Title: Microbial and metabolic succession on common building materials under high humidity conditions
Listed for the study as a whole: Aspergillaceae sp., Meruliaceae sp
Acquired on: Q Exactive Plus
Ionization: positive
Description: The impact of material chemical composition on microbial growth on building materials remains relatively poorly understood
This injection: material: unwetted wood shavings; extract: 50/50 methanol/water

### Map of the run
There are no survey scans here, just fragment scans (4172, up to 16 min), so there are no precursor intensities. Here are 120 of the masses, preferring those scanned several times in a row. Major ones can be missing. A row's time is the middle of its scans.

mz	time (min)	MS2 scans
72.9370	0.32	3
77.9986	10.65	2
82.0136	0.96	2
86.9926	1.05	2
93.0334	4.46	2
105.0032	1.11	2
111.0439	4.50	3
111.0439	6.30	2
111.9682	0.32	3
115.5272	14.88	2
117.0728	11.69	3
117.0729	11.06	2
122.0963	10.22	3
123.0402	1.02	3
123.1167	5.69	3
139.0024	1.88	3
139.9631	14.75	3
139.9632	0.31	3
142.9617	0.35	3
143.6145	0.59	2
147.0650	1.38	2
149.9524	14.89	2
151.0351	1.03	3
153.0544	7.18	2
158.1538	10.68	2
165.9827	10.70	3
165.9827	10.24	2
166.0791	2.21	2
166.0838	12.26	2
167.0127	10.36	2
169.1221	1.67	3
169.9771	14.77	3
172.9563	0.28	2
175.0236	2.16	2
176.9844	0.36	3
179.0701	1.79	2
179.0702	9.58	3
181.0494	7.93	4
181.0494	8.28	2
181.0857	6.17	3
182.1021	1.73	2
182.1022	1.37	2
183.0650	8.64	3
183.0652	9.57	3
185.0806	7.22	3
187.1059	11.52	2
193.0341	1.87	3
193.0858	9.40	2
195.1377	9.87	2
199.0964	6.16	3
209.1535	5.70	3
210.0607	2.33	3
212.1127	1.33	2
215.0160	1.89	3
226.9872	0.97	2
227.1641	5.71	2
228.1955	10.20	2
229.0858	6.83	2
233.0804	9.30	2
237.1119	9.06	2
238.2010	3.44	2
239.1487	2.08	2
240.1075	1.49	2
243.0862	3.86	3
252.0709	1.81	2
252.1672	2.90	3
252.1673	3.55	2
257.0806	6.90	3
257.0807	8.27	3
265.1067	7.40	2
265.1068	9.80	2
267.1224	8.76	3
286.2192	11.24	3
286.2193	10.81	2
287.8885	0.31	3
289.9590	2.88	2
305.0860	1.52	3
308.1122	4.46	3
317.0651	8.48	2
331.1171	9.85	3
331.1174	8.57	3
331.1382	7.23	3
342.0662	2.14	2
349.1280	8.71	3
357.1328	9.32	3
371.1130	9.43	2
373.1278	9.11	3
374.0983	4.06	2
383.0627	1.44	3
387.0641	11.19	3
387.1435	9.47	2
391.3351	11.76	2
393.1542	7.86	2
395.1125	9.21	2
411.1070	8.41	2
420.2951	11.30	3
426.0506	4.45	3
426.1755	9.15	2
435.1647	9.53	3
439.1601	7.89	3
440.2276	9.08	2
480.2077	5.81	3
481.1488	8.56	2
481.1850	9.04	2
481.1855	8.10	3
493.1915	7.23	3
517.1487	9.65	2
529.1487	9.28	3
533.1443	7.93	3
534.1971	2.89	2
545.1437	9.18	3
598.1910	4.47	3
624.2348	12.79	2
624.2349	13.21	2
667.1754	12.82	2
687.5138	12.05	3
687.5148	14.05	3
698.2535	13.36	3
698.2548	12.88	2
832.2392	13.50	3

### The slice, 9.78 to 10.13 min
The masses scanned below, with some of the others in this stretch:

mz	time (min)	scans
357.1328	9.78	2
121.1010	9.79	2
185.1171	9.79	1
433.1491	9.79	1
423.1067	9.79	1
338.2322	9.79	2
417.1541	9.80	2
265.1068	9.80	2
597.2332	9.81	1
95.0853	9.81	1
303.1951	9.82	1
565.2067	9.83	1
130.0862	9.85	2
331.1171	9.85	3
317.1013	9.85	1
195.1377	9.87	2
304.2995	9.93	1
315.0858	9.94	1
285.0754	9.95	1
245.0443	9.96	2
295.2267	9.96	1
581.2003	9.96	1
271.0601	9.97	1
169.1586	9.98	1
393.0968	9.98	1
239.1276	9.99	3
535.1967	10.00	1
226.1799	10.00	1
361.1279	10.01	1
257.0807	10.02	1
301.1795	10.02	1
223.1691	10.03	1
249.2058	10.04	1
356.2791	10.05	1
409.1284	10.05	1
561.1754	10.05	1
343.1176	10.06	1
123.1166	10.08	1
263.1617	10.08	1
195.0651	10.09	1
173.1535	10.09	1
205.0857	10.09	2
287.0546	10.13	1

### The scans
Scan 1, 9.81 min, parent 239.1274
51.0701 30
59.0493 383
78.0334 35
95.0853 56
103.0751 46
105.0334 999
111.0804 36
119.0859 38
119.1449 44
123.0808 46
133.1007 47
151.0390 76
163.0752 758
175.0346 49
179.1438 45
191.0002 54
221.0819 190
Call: C13H19O4+; most likely C13H18O4 as [M+H]+. No structure assigned. Confidence 0.96.
Candidates for C13H18O4 [M+H]+, with the chance of each:
2-[2-(2-methoxyethoxy)ethoxy]-1-phenylethanone, COCCOCCOCC(=O)c1ccccc1 0.14
1-(2-hydroxypropoxy)propan-2-yl benzoate, CC(O)COCC(C)OC(=O)c1ccccc1 0.09
not listed 0.77
Peaks:
m/z 59.0493 C3H7O+
m/z 95.0853 C7H11+
m/z 103.0751 C5H11O2+
m/z 105.0334 C7H5O+
m/z 123.0808 C8H11O+
m/z 133.1007 C10H13+
m/z 151.0390 C8H7O3+
m/z 163.0752 C10H11O2+

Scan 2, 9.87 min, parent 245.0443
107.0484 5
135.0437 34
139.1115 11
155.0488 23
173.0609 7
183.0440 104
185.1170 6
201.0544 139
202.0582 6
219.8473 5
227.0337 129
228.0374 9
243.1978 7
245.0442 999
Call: Composition C13H9O5+; not identified further. Confidence 0.99.
Peaks:
m/z 155.0488 C11H7O+
m/z 183.0440 C12H7O2+
m/z 201.0544 C12H9O3+
m/z 227.0337 C13H7O4+
m/z 245.0442 precursor

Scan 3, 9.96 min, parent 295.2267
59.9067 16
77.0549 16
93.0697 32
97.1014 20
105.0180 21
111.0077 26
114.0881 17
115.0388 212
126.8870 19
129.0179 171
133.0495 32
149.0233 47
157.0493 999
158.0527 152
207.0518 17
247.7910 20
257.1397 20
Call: Composition C18H31O3+; not identified further. This scan alone may not settle the call. Much of the strong signal is not assigned to this ion.

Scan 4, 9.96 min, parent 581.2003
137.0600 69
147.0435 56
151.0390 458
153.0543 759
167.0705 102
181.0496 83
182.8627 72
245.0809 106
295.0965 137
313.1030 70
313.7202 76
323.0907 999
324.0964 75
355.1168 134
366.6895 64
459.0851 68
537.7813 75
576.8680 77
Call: Tentative composition C31H33O11+. This scan alone may not settle the call. Confidence 0.76.
Peaks:
m/z 137.0600 C8H9O2+
m/z 147.0435 C9H7O2+
m/z 151.0390 C8H7O3+
m/z 153.0543 C8H9O3+
m/z 167.0705 C9H11O3+
m/z 181.0496 C9H9O4+
m/z 245.0809 C14H13O4+
m/z 295.0965 C18H15O4+
m/z 323.0907 C19H15O5+
m/z 355.1168 C20H19O6+

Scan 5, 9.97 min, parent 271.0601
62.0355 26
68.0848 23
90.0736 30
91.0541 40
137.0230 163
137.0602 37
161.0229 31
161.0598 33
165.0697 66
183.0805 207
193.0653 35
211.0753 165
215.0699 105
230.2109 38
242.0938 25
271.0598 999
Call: Composition C15H11O5+; not identified further. Confidence 1.00. Class: Aurone flavonoids.
Peaks:
m/z 91.0541 C7H7+
m/z 137.0230 C7H5O3+
m/z 161.0229 C9H5O3+
m/z 165.0697 C13H9+
m/z 183.0805 C13H11O+
m/z 193.0653 C14H9O+
m/z 215.0699 C13H11O3+
m/z 271.0598 precursor

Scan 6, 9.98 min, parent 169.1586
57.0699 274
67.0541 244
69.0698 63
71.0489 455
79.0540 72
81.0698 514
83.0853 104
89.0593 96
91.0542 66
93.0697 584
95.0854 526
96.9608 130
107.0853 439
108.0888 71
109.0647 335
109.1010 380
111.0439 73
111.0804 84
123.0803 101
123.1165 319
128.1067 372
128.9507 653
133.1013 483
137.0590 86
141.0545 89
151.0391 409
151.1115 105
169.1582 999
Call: C11H21O+; most likely C11H20O as [M+H]+. No structure assigned.

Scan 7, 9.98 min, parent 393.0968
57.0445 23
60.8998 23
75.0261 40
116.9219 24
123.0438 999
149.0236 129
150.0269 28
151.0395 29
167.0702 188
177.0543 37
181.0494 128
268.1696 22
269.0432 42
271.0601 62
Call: Likely COc1ccccc1Oc1c(C)oc2cc(OC(=O)c3ccco3)ccc2c1=O (C22H16O7, [M+H]+). Confidence 0.72.
Peaks:
m/z 123.0438 C7H7O2+
m/z 149.0236 C8H5O3+
m/z 181.0494 C9H9O4+
m/z 269.0432 C15H9O5+
m/z 271.0601 C15H11O5+

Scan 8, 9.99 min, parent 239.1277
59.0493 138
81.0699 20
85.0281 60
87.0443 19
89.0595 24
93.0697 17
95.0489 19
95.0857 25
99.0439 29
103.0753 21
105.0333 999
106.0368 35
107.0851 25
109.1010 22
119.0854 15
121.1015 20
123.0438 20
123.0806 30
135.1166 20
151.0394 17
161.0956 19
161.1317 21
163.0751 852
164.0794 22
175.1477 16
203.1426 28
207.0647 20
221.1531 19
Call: C13H19O4+; most likely C13H18O4 as [M+H]+. No structure assigned. Confidence 0.96. Class: Benzene and substituted derivatives.
Peaks:
m/z 59.0493 C3H7O+
m/z 85.0281 C4H5O2+
m/z 105.0333 C7H5O+
m/z 163.0751 C10H11O2+

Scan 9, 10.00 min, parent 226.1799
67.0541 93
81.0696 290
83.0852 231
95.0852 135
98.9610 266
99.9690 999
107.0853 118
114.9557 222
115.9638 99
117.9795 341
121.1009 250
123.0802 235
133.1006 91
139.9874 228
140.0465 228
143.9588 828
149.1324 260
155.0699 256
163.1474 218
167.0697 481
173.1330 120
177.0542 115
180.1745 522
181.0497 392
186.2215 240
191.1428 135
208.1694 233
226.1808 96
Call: Composition C13H24NO2+; not identified further. Much of the strong signal is not assigned to this ion.

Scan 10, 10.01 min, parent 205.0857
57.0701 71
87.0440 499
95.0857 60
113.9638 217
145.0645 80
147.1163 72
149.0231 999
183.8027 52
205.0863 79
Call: Composition C12H13O3+; not identified further. Confidence 1.00.
Peaks:
m/z 57.0701 C4H9+
m/z 87.0440 C4H7O2+
m/z 145.0645 C10H9O+
m/z 149.0231 C8H5O3+
m/z 205.0863 precursor

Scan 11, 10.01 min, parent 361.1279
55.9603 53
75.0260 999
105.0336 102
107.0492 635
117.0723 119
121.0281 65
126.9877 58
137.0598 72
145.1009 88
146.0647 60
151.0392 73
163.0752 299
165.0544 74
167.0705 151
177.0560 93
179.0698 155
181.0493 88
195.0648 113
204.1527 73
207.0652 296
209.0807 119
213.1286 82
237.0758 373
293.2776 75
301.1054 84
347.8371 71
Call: Tentative composition C19H21O7+. Confidence 0.67.
Peaks:
m/z 105.0336 C7H5O+
m/z 107.0492 C7H7O+
m/z 121.0281 C7H5O2+
m/z 137.0598 C8H9O2+
m/z 145.1009 C11H13+
m/z 151.0392 C8H7O3+
m/z 163.0752 C10H11O2+
m/z 165.0544 C9H9O3+
m/z 167.0705 C9H11O3+
m/z 179.0698 C10H11O3+
m/z 181.0493 C9H9O4+
m/z 195.0648 C10H11O4+
m/z 207.0652 C11H11O4+
m/z 209.0807 C11H13O4+
m/z 237.0758 C12H13O5+
m/z 301.1054 C17H17O5+

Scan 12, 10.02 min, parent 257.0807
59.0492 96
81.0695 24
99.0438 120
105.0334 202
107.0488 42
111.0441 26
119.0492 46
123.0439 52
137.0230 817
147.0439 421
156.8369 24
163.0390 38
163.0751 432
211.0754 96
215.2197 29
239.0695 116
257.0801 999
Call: C15H13O4+; most likely C15H12O4 as [M+H]+. No structure assigned. Confidence 0.96.
Candidates for C15H12O4 [M+H]+, with the chance of each:
isoliquiritigenin, O=C(C=Cc1ccc(O)cc1)c1ccc(O)cc1O 0.07
2,6-dihydroxy-2-phenyl-3H-chromen-4-one, O=C1CC(O)(c2ccccc2)Oc2ccc(O)cc21 0.06
not listed 0.87
Peaks:
m/z 59.0492 C3H7O+
m/z 99.0438 C5H7O2+
m/z 105.0334 C7H5O+
m/z 107.0488 C7H7O+
m/z 119.0492 C8H7O+
m/z 123.0439 C7H7O2+
m/z 137.0230 C7H5O3+
m/z 147.0439 C9H7O2+
m/z 163.0390 C9H7O3+
m/z 211.0754 C14H11O2+
m/z 239.0695 C15H11O3+
m/z 257.0801 precursor

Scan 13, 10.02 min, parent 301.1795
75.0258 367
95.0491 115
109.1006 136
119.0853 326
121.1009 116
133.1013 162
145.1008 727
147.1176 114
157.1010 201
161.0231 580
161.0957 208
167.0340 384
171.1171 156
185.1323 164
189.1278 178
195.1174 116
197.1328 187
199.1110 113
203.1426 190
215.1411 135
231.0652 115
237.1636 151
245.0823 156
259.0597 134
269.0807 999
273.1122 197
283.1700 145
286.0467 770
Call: Composition C19H25O3+; not identified further. Confidence 0.97.
Candidates for C19H24O3 [M+H]+, with the chance of each:
adrenosterone, CC12CC(=O)C3C(CCC4=CC(=O)CCC43C)C1CCC2=O 0.24
CC12CC(=O)C3C(CCC4CC(=O)C=CC43C)C1CCC2=O 0.09
not listed 0.67
Peaks:
m/z 95.0491 C6H7O+
m/z 109.1006 C8H13+
m/z 119.0853 C9H11+
m/z 121.1009 C9H13+
m/z 133.1013 C10H13+
m/z 145.1008 C11H13+
m/z 147.1176 C11H15+
m/z 157.1010 C12H13+
m/z 161.0231 C9H5O3+
m/z 161.0957 C11H13O+
m/z 171.1171 C13H15+
m/z 185.1323 C14H17+
m/z 189.1278 C13H17O+
m/z 195.1174 C15H15+
m/z 197.1328 C15H17+
m/z 199.1110 C14H15O+
m/z 203.1426 C14H19O+
m/z 237.1636 C18H21+
m/z 283.1700 C19H23O2+

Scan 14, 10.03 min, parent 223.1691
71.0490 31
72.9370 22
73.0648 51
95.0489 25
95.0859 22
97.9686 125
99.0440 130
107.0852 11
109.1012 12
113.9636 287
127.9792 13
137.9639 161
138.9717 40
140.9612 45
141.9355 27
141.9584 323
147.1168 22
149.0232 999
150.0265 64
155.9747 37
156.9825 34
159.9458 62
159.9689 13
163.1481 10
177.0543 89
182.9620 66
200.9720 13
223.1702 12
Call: Tentative composition C14H23O2+. This scan alone may not settle the call. Much of the strong signal is not assigned to this ion.

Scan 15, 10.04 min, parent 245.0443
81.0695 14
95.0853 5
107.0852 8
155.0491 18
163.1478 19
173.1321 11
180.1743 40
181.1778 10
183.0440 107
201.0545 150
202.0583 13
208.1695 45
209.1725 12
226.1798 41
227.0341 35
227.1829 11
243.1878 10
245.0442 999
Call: Likely Urolithin C, O=c1oc2cc(O)ccc2c2cc(O)c(O)cc12 or a close isomer (C13H8O5, [M+H]+). Confidence 0.76.
Candidates for C13H8O5 [M+H]+, with the chance of each:
Urolithin C, O=c1oc2cc(O)ccc2c2cc(O)c(O)cc12 0.33
not listed 0.67
Peaks:
m/z 155.0491 C11H7O+
m/z 183.0440 C12H7O2+
m/z 201.0545 C12H9O3+
m/z 227.0341 C13H7O4+
m/z 245.0442 precursor

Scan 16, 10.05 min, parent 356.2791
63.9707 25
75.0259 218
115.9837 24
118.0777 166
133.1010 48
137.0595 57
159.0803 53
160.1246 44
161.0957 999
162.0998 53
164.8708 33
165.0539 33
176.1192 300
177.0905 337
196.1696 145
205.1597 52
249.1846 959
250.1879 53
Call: [M+NH4]+ of C20H34O4; best candidate, uncertain: 1,4-bis(2-tert-butylperoxypropan-2-yl)benzene, CC(C)(C)OOC(C)(C)c1ccc(C(C)(C)OOC(C)(C)C)cc1. Confidence 0.56.
Candidates for C20H34O4 [M+NH4]+, with the chance of each:
1,4-bis(2-tert-butylperoxypropan-2-yl)benzene, CC(C)(C)OOC(C)(C)c1ccc(C(C)(C)OOC(C)(C)C)cc1 0.56
not listed 0.44
Peaks:
m/z 118.0777 C9H10+•
m/z 133.1010 C10H13+
m/z 137.0595 C8H9O2+
m/z 159.0803 C11H11O+
m/z 161.0957 C11H13O+
m/z 176.1192 C12H16O+•
m/z 177.0905 C11H13O2+
m/z 196.1696 C12H22NO+

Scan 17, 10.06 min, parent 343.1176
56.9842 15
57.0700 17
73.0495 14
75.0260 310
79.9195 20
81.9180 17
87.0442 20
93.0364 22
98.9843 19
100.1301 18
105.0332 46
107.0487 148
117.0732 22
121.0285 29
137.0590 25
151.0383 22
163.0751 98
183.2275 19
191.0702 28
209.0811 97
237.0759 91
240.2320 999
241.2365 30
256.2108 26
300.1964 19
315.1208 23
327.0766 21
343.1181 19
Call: Tentative composition C19H19O6+. This ion alone may not settle the call. Much of the strong signal is not assigned to this ion.

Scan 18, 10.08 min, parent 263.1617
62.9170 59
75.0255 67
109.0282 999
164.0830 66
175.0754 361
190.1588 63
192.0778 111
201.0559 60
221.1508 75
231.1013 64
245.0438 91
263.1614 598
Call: C14H24NaO3+; most likely C14H24O3 as [M+Na]+. No structure assigned. This ion alone may not settle the call. Confidence 0.90.
Peaks:
m/z 109.0282 C6H5O2+
m/z 221.1508 C12H22NaO2+
m/z 263.1614 precursor

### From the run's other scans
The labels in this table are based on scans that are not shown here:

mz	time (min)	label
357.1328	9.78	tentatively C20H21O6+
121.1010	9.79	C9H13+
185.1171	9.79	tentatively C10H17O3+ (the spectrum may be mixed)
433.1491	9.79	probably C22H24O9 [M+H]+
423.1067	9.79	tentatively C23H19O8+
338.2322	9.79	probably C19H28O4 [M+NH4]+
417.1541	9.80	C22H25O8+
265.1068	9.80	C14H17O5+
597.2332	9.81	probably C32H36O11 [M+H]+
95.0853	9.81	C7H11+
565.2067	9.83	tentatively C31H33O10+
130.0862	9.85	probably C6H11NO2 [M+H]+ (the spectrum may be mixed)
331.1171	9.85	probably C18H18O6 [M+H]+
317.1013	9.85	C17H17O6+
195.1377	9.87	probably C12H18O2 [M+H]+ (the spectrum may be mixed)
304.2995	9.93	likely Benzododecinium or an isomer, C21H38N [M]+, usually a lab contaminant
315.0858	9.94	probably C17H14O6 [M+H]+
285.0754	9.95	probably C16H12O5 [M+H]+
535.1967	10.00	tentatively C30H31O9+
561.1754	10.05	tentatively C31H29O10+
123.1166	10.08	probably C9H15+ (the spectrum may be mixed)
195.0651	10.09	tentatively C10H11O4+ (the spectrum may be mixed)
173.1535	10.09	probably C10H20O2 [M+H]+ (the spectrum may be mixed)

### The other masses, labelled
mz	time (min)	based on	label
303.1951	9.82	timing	probably [M+H-H2O]+ of the molecule that gives 338.2322 (C19H28O4)
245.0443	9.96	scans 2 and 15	likely Urolithin C or an isomer, C13H8O5 [M+H]+
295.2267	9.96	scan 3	probably C18H31O3+ (the spectrum may be mixed)
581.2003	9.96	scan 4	tentatively C31H33O11+
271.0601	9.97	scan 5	C15H11O5+
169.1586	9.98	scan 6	probably C11H20O [M+H]+
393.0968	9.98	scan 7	likely COc1ccccc1Oc1c(C)oc2cc(OC(=O)c3ccco3)ccc2c1=O, C22H16O7 [M+H]+
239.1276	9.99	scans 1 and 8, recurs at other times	probably C13H18O4 [M+H]+ (perhaps background, or a peak's tail)
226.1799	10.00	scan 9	probably C13H24NO2+ (the spectrum may be mixed)
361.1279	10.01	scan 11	tentatively C19H21O7+
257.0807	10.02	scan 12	probably C15H12O4 [M+H]+
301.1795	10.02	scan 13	C19H25O3+
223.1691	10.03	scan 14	tentatively C14H23O2+ (the spectrum may be mixed)
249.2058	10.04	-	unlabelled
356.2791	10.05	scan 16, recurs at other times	tentatively 1,4-bis(2-tert-butylperoxypropan-2-yl)benzene, C20H34O4 [M+NH4]+, usually a lab contaminant (perhaps background, or a peak's tail)
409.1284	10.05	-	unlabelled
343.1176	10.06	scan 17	tentatively C19H19O6+ (the spectrum may be mixed)
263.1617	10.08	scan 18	probably C14H24O3 [M+Na]+
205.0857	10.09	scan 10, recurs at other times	C12H13O3+ (perhaps background, or a peak's tail)
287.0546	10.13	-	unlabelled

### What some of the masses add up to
- At 9.79 min, 2 masses probably come from one molecule, C19H28O4: 338.2322 [M+NH4]+ and 303.1951 [M+H-H2O]+.